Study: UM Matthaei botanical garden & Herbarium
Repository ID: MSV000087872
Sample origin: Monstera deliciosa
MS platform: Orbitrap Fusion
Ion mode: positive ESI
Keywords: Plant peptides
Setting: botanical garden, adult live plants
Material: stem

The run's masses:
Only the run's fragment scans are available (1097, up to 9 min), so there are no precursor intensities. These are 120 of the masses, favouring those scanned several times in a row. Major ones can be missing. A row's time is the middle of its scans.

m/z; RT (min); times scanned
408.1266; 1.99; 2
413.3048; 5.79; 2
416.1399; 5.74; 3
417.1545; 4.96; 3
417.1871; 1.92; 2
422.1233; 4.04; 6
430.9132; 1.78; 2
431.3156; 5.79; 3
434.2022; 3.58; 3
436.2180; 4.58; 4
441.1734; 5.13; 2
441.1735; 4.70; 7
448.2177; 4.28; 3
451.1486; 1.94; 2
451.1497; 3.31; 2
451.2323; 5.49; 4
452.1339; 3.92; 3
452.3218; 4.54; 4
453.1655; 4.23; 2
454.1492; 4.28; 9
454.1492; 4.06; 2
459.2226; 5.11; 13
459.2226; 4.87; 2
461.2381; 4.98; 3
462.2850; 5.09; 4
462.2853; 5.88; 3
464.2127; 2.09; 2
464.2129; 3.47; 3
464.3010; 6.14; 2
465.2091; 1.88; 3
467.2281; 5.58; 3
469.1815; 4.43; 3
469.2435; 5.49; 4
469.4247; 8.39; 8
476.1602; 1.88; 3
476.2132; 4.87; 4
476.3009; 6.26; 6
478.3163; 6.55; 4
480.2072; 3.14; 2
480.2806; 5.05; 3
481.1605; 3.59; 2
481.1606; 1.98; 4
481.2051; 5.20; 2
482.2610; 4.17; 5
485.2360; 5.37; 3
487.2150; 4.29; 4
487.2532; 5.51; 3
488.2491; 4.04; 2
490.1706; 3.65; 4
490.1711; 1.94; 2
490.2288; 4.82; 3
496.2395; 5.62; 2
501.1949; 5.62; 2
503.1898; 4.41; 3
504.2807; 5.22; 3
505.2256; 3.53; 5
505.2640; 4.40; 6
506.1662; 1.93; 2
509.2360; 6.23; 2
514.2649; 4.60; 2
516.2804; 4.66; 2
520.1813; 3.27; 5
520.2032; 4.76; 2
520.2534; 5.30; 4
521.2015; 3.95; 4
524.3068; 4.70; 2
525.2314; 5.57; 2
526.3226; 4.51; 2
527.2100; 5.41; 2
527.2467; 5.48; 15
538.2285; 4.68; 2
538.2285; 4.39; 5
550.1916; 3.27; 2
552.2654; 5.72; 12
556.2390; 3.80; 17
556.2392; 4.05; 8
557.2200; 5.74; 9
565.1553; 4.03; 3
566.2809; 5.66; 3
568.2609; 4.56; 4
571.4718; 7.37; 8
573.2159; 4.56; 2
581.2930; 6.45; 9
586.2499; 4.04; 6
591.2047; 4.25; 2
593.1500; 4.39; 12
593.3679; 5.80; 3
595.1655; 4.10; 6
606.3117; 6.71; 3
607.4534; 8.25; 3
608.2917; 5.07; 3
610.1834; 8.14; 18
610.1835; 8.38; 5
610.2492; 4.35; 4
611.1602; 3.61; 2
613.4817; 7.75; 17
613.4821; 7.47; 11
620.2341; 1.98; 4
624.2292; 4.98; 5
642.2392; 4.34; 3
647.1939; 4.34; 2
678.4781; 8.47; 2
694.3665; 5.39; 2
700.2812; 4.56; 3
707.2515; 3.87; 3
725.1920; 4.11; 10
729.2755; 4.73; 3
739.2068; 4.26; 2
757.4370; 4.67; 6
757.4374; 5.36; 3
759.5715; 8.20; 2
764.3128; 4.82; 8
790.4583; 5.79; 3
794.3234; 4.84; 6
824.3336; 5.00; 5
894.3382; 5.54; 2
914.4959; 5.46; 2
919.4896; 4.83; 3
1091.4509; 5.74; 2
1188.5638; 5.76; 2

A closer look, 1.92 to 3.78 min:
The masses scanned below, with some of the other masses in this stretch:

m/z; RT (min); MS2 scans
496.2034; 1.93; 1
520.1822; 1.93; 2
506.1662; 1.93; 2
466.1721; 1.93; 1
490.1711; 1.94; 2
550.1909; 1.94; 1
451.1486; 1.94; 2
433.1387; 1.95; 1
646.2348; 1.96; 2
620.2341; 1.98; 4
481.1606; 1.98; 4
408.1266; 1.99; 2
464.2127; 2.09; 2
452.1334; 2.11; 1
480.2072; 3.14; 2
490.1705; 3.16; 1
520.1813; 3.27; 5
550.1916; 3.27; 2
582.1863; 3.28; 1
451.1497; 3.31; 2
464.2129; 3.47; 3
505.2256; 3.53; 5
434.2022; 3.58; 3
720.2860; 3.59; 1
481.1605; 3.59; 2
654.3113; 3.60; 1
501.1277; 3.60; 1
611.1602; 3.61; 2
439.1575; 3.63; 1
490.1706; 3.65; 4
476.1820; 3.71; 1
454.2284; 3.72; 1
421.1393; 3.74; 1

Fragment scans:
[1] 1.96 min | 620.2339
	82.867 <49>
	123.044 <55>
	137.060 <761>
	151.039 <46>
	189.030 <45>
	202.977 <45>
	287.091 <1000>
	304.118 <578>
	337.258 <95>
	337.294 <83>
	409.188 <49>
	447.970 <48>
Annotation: Best ion formula, uncertain: C30H38NO13+.

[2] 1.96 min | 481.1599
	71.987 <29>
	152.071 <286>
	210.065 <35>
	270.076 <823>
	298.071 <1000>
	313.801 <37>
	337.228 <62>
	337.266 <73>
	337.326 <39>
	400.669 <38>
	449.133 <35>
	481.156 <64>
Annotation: Ion C25H25N2O8+, likely [M+H]+ of C25H24N2O8; structure open.

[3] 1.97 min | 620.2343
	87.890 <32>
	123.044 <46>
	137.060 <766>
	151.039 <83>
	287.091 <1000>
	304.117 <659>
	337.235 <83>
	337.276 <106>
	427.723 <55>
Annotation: Best ion formula, uncertain: C30H38NO13+.

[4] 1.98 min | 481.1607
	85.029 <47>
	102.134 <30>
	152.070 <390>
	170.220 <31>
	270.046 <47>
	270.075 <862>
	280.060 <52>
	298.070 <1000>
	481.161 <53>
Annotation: Ion C25H25N2O8+, likely [M+H]+ of C25H24N2O8; structure open.

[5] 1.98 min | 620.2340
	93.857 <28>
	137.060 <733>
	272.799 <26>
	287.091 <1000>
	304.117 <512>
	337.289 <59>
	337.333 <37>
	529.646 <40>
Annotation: Best ion formula, uncertain: C30H38NO13+.

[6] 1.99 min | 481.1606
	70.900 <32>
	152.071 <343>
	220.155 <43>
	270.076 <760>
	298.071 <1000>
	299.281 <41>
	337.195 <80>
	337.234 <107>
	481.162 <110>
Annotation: Ion C25H25N2O8+, likely [M+H]+ of C25H24N2O8; structure open.

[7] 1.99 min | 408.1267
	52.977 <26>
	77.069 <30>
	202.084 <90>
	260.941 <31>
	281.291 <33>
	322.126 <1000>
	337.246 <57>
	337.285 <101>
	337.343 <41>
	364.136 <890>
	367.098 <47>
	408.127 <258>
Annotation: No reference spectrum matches. Formula candidates: C17H23NNaO9+ 0.33; C12H27NO12P+ 0.10. Precursor loses CO2 to 364.136, C3H2O3 to 322.126.

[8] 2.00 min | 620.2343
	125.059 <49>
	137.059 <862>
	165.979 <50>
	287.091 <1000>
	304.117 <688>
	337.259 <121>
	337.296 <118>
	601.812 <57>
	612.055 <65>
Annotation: Best ion formula, uncertain: C30H38NO13+.

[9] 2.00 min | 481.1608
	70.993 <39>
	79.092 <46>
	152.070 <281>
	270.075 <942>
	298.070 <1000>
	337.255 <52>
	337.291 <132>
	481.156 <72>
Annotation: Ion C25H25N2O8+, likely [M+H]+ of C25H24N2O8; structure open.

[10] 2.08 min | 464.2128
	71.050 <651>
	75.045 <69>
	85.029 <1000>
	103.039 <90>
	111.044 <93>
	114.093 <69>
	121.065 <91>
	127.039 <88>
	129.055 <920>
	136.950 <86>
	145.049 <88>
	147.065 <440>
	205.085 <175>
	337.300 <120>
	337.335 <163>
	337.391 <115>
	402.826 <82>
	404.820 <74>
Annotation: Ion C20H34NO11+, likely [M+NH4]+ of C20H30O11; structure open. Likely class: Organooxygen compounds.
Candidates for C20H30O11 [M+NH4]+, with the chance of each: crosatoside B, CC1OC(OC2C(OCCc3ccc(O)cc3)OC(CO)C(O)C2O)C(O)C(O)C1O, p=0.08; CC1OC(OCC2OC(Oc3ccc(CCO)cc3)C(O)C(O)C2O)C(O)C(O)C1O, p=0.07; CC1OC(OCC2OC(OCCc3ccc(O)cc3)C(O)C(O)C2O)C(O)C(O)C1O, p=0.05; something else, p=0.80

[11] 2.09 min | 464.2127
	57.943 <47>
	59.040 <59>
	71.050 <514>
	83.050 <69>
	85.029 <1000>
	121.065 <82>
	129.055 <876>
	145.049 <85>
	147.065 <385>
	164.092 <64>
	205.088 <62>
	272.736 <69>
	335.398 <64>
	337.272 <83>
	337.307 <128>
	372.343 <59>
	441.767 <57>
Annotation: Ion C20H34NO11+, likely [M+NH4]+ of C20H30O11; structure open. Likely class: Organooxygen compounds.
Candidates for C20H30O11 [M+NH4]+, with the chance of each: crosatoside B, CC1OC(OC2C(OCCc3ccc(O)cc3)OC(CO)C(O)C2O)C(O)C(O)C1O, p=0.08; CC1OC(OCC2OC(Oc3ccc(CCO)cc3)C(O)C(O)C2O)C(O)C(O)C1O, p=0.07; CC1OC(OCC2OC(OCCc3ccc(O)cc3)C(O)C(O)C2O)C(O)C(O)C1O, p=0.05; something else, p=0.80

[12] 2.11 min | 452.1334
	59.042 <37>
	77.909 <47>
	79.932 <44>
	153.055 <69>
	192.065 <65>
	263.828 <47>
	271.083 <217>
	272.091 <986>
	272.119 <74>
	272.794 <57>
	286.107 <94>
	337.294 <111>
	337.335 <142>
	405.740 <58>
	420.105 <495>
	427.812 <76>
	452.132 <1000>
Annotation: Best ion formula, uncertain: C24H22NO8+. This ion alone may not settle the call.

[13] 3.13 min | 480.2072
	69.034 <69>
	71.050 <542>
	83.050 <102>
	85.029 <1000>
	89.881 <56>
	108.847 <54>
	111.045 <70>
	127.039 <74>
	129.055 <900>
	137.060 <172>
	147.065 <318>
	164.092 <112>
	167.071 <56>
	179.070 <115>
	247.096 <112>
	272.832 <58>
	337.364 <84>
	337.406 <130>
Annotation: Ion C20H34NO12+, likely [M+NH4]+ of C20H30O12; structure open. Likely class: Organooxygen compounds.
Candidates for C20H30O12 [M+NH4]+, with the chance of each: COc1ccc(OC2OC(COC3OC(C)C(O)C(O)C3O)C(O)C(O)C2O)cc1OC, p=0.11; COc1ccc(OC2OC(CO)C(O)C(O)C2OC2OC(C)C(O)C(O)C2O)cc1OC (in silico), p=0.07; COc1ccc(OC2OC(COC3OC(C)C(O)C(O)C3O)C(O)C(O)C2O)c(OC)c1 (in silico), p=0.03; something else, p=0.79

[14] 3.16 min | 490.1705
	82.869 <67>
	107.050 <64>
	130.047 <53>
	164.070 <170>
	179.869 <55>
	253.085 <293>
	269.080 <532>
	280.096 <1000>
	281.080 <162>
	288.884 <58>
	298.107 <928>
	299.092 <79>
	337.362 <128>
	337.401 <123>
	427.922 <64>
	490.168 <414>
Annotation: Best ion formula, uncertain: C24H28NO10+.

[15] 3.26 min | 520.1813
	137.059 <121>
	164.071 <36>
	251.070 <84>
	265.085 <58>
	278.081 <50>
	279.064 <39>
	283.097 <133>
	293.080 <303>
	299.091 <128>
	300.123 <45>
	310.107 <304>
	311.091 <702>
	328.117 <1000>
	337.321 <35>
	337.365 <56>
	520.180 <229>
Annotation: Ion C25H30NO11+, likely [M+H]+ of C25H29NO11; structure open.

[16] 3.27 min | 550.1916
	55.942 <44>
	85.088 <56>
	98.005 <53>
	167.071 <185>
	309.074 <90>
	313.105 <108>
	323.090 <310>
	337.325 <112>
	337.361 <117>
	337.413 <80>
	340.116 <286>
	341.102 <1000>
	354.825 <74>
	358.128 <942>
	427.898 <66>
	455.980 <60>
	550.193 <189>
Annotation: Best ion formula, uncertain: C26H32NO12+.

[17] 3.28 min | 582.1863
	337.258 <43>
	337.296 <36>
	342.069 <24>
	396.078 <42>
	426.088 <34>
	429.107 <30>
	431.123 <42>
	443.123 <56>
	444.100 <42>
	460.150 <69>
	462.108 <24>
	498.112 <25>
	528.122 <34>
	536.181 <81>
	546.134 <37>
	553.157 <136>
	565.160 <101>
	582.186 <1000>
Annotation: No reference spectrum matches. No confident formula. Precursor loses NH3 to 565.160, CH2O2 to 536.181.

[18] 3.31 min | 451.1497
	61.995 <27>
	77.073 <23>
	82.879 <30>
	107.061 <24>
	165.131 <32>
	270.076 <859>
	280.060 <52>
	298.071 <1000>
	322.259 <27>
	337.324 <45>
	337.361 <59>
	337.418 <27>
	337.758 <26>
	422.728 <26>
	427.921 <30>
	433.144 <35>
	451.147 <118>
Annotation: Best ion formula, uncertain: C24H23N2O7+.

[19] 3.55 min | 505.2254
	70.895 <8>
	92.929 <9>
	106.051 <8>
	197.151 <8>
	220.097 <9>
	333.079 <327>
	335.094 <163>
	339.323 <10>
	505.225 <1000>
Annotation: Best ion formula, uncertain: C21H38NaO12+.
Candidates for C21H38O12 [M+Na]+, with the chance of each: CC(C)(O)C1CCC(C)(OC2OC(COC3OCC(O)C(O)C3O)C(O)C(O)C2O)C(O)C1, p=0.27; C=CC(C)(CCC(O)C(C)(C)O)OC1OC(COC2OC(CO)C(O)C2O)C(O)C(O)C1O (in silico), p=0.03; something else, p=0.70

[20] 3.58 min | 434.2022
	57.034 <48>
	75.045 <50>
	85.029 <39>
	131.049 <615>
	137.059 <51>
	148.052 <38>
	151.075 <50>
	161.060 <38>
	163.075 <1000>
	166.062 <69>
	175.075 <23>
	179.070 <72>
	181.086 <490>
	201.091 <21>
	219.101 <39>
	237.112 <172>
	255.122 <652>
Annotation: Tentatively COc1cc(C=CCO)ccc1OC(CO)COC1OC(CO)C(O)C(O)C1O or a related isomer (C19H28O10, [M+NH4]+).
Candidates for C19H28O10 [M+NH4]+, with the chance of each: COc1cc(C=CCO)ccc1OC(CO)COC1OC(CO)C(O)C(O)C1O, p=0.28; COc1cc(C=CCOC(CO)COC2OC(CO)C(O)C(O)C2O)ccc1O, p=0.13; something else, p=0.59

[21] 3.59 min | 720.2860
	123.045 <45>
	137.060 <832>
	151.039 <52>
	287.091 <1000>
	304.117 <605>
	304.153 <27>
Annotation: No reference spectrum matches. Formula candidates: C35H46NO15+ 0.64.

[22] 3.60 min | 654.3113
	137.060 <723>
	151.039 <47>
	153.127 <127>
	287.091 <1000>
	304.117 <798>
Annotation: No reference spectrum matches. Formula candidates: C32H48NO13+ 0.55. The first would be C32H44O13 as [M+NH4]+.

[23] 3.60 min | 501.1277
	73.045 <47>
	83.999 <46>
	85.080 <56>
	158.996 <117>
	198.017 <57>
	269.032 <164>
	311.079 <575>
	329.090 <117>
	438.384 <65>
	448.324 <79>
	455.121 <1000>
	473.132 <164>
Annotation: Probably not a sample metabolite as such: iron adduct ion, FeC18H29N4O9+.

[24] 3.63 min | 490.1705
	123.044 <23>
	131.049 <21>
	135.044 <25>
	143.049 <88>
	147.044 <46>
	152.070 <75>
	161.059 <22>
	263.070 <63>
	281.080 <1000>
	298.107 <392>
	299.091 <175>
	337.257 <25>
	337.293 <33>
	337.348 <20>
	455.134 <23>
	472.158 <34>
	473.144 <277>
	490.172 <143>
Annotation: The ion is C24H28NO10+.

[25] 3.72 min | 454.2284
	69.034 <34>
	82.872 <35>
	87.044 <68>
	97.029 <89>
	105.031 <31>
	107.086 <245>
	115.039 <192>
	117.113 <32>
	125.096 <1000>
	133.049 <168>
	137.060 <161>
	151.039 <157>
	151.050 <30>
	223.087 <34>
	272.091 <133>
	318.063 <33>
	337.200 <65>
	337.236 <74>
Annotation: Ion C19H36NO11+, likely [M+NH4]+ of C19H32O11; structure open. Likely class: Fatty Acyls.

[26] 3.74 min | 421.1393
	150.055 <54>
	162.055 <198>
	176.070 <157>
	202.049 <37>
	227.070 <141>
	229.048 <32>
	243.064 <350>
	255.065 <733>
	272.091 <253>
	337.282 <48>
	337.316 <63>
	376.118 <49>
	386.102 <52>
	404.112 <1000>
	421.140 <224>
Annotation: Best ion formula, uncertain: C23H21N2O6+.

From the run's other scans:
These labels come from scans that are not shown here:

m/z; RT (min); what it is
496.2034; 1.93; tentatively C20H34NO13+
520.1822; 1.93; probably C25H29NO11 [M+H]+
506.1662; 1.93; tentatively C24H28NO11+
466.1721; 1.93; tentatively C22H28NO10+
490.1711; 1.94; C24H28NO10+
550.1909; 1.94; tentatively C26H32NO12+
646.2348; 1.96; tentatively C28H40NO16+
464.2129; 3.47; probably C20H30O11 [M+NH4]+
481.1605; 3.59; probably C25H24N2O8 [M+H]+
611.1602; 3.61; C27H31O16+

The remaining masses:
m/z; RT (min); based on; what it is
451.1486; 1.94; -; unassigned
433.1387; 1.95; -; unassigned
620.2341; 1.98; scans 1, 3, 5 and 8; tentatively C30H38NO13+
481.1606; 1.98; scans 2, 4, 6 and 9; probably C25H24N2O8 [M+H]+
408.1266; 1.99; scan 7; unassigned
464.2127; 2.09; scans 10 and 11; probably C20H30O11 [M+NH4]+
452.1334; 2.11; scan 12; tentatively C24H22NO8+
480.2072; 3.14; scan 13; probably C20H30O12 [M+NH4]+
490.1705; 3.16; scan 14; tentatively C24H28NO10+
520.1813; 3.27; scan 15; probably C25H29NO11 [M+H]+
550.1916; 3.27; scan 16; tentatively C26H32NO12+
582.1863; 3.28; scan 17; unassigned
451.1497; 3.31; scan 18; tentatively C24H23N2O7+
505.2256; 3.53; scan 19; tentatively C21H38NaO12+
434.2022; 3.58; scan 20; tentatively COc1cc(C=CCO)ccc1OC(CO)COC1OC(CO)C(O)C(O)C1O or an isomer, C19H28O10 [M+NH4]+
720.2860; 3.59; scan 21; unassigned
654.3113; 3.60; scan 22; unassigned
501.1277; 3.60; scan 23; probably an iron adduct ion
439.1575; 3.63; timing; probably [M+Na]+ of the molecule that gives 434.2022 (tentatively COc1cc(C=CCO)ccc1OC(CO)COC1OC(CO)C(O)C(O)C1O or an isomer)
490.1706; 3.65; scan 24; C24H28NO10+
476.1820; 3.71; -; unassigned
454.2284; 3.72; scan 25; probably C19H32O11 [M+NH4]+
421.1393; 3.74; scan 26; tentatively C23H21N2O6+

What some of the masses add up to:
- At 3.58 min, 2 masses probably come from one molecule, tentatively COc1cc(C=CCO)ccc1OC(CO)COC1OC(CO)C(O)C(O)C1O or an isomer (C19H28O10): 434.2022 [M+NH4]+ and 439.1575 [M+Na]+.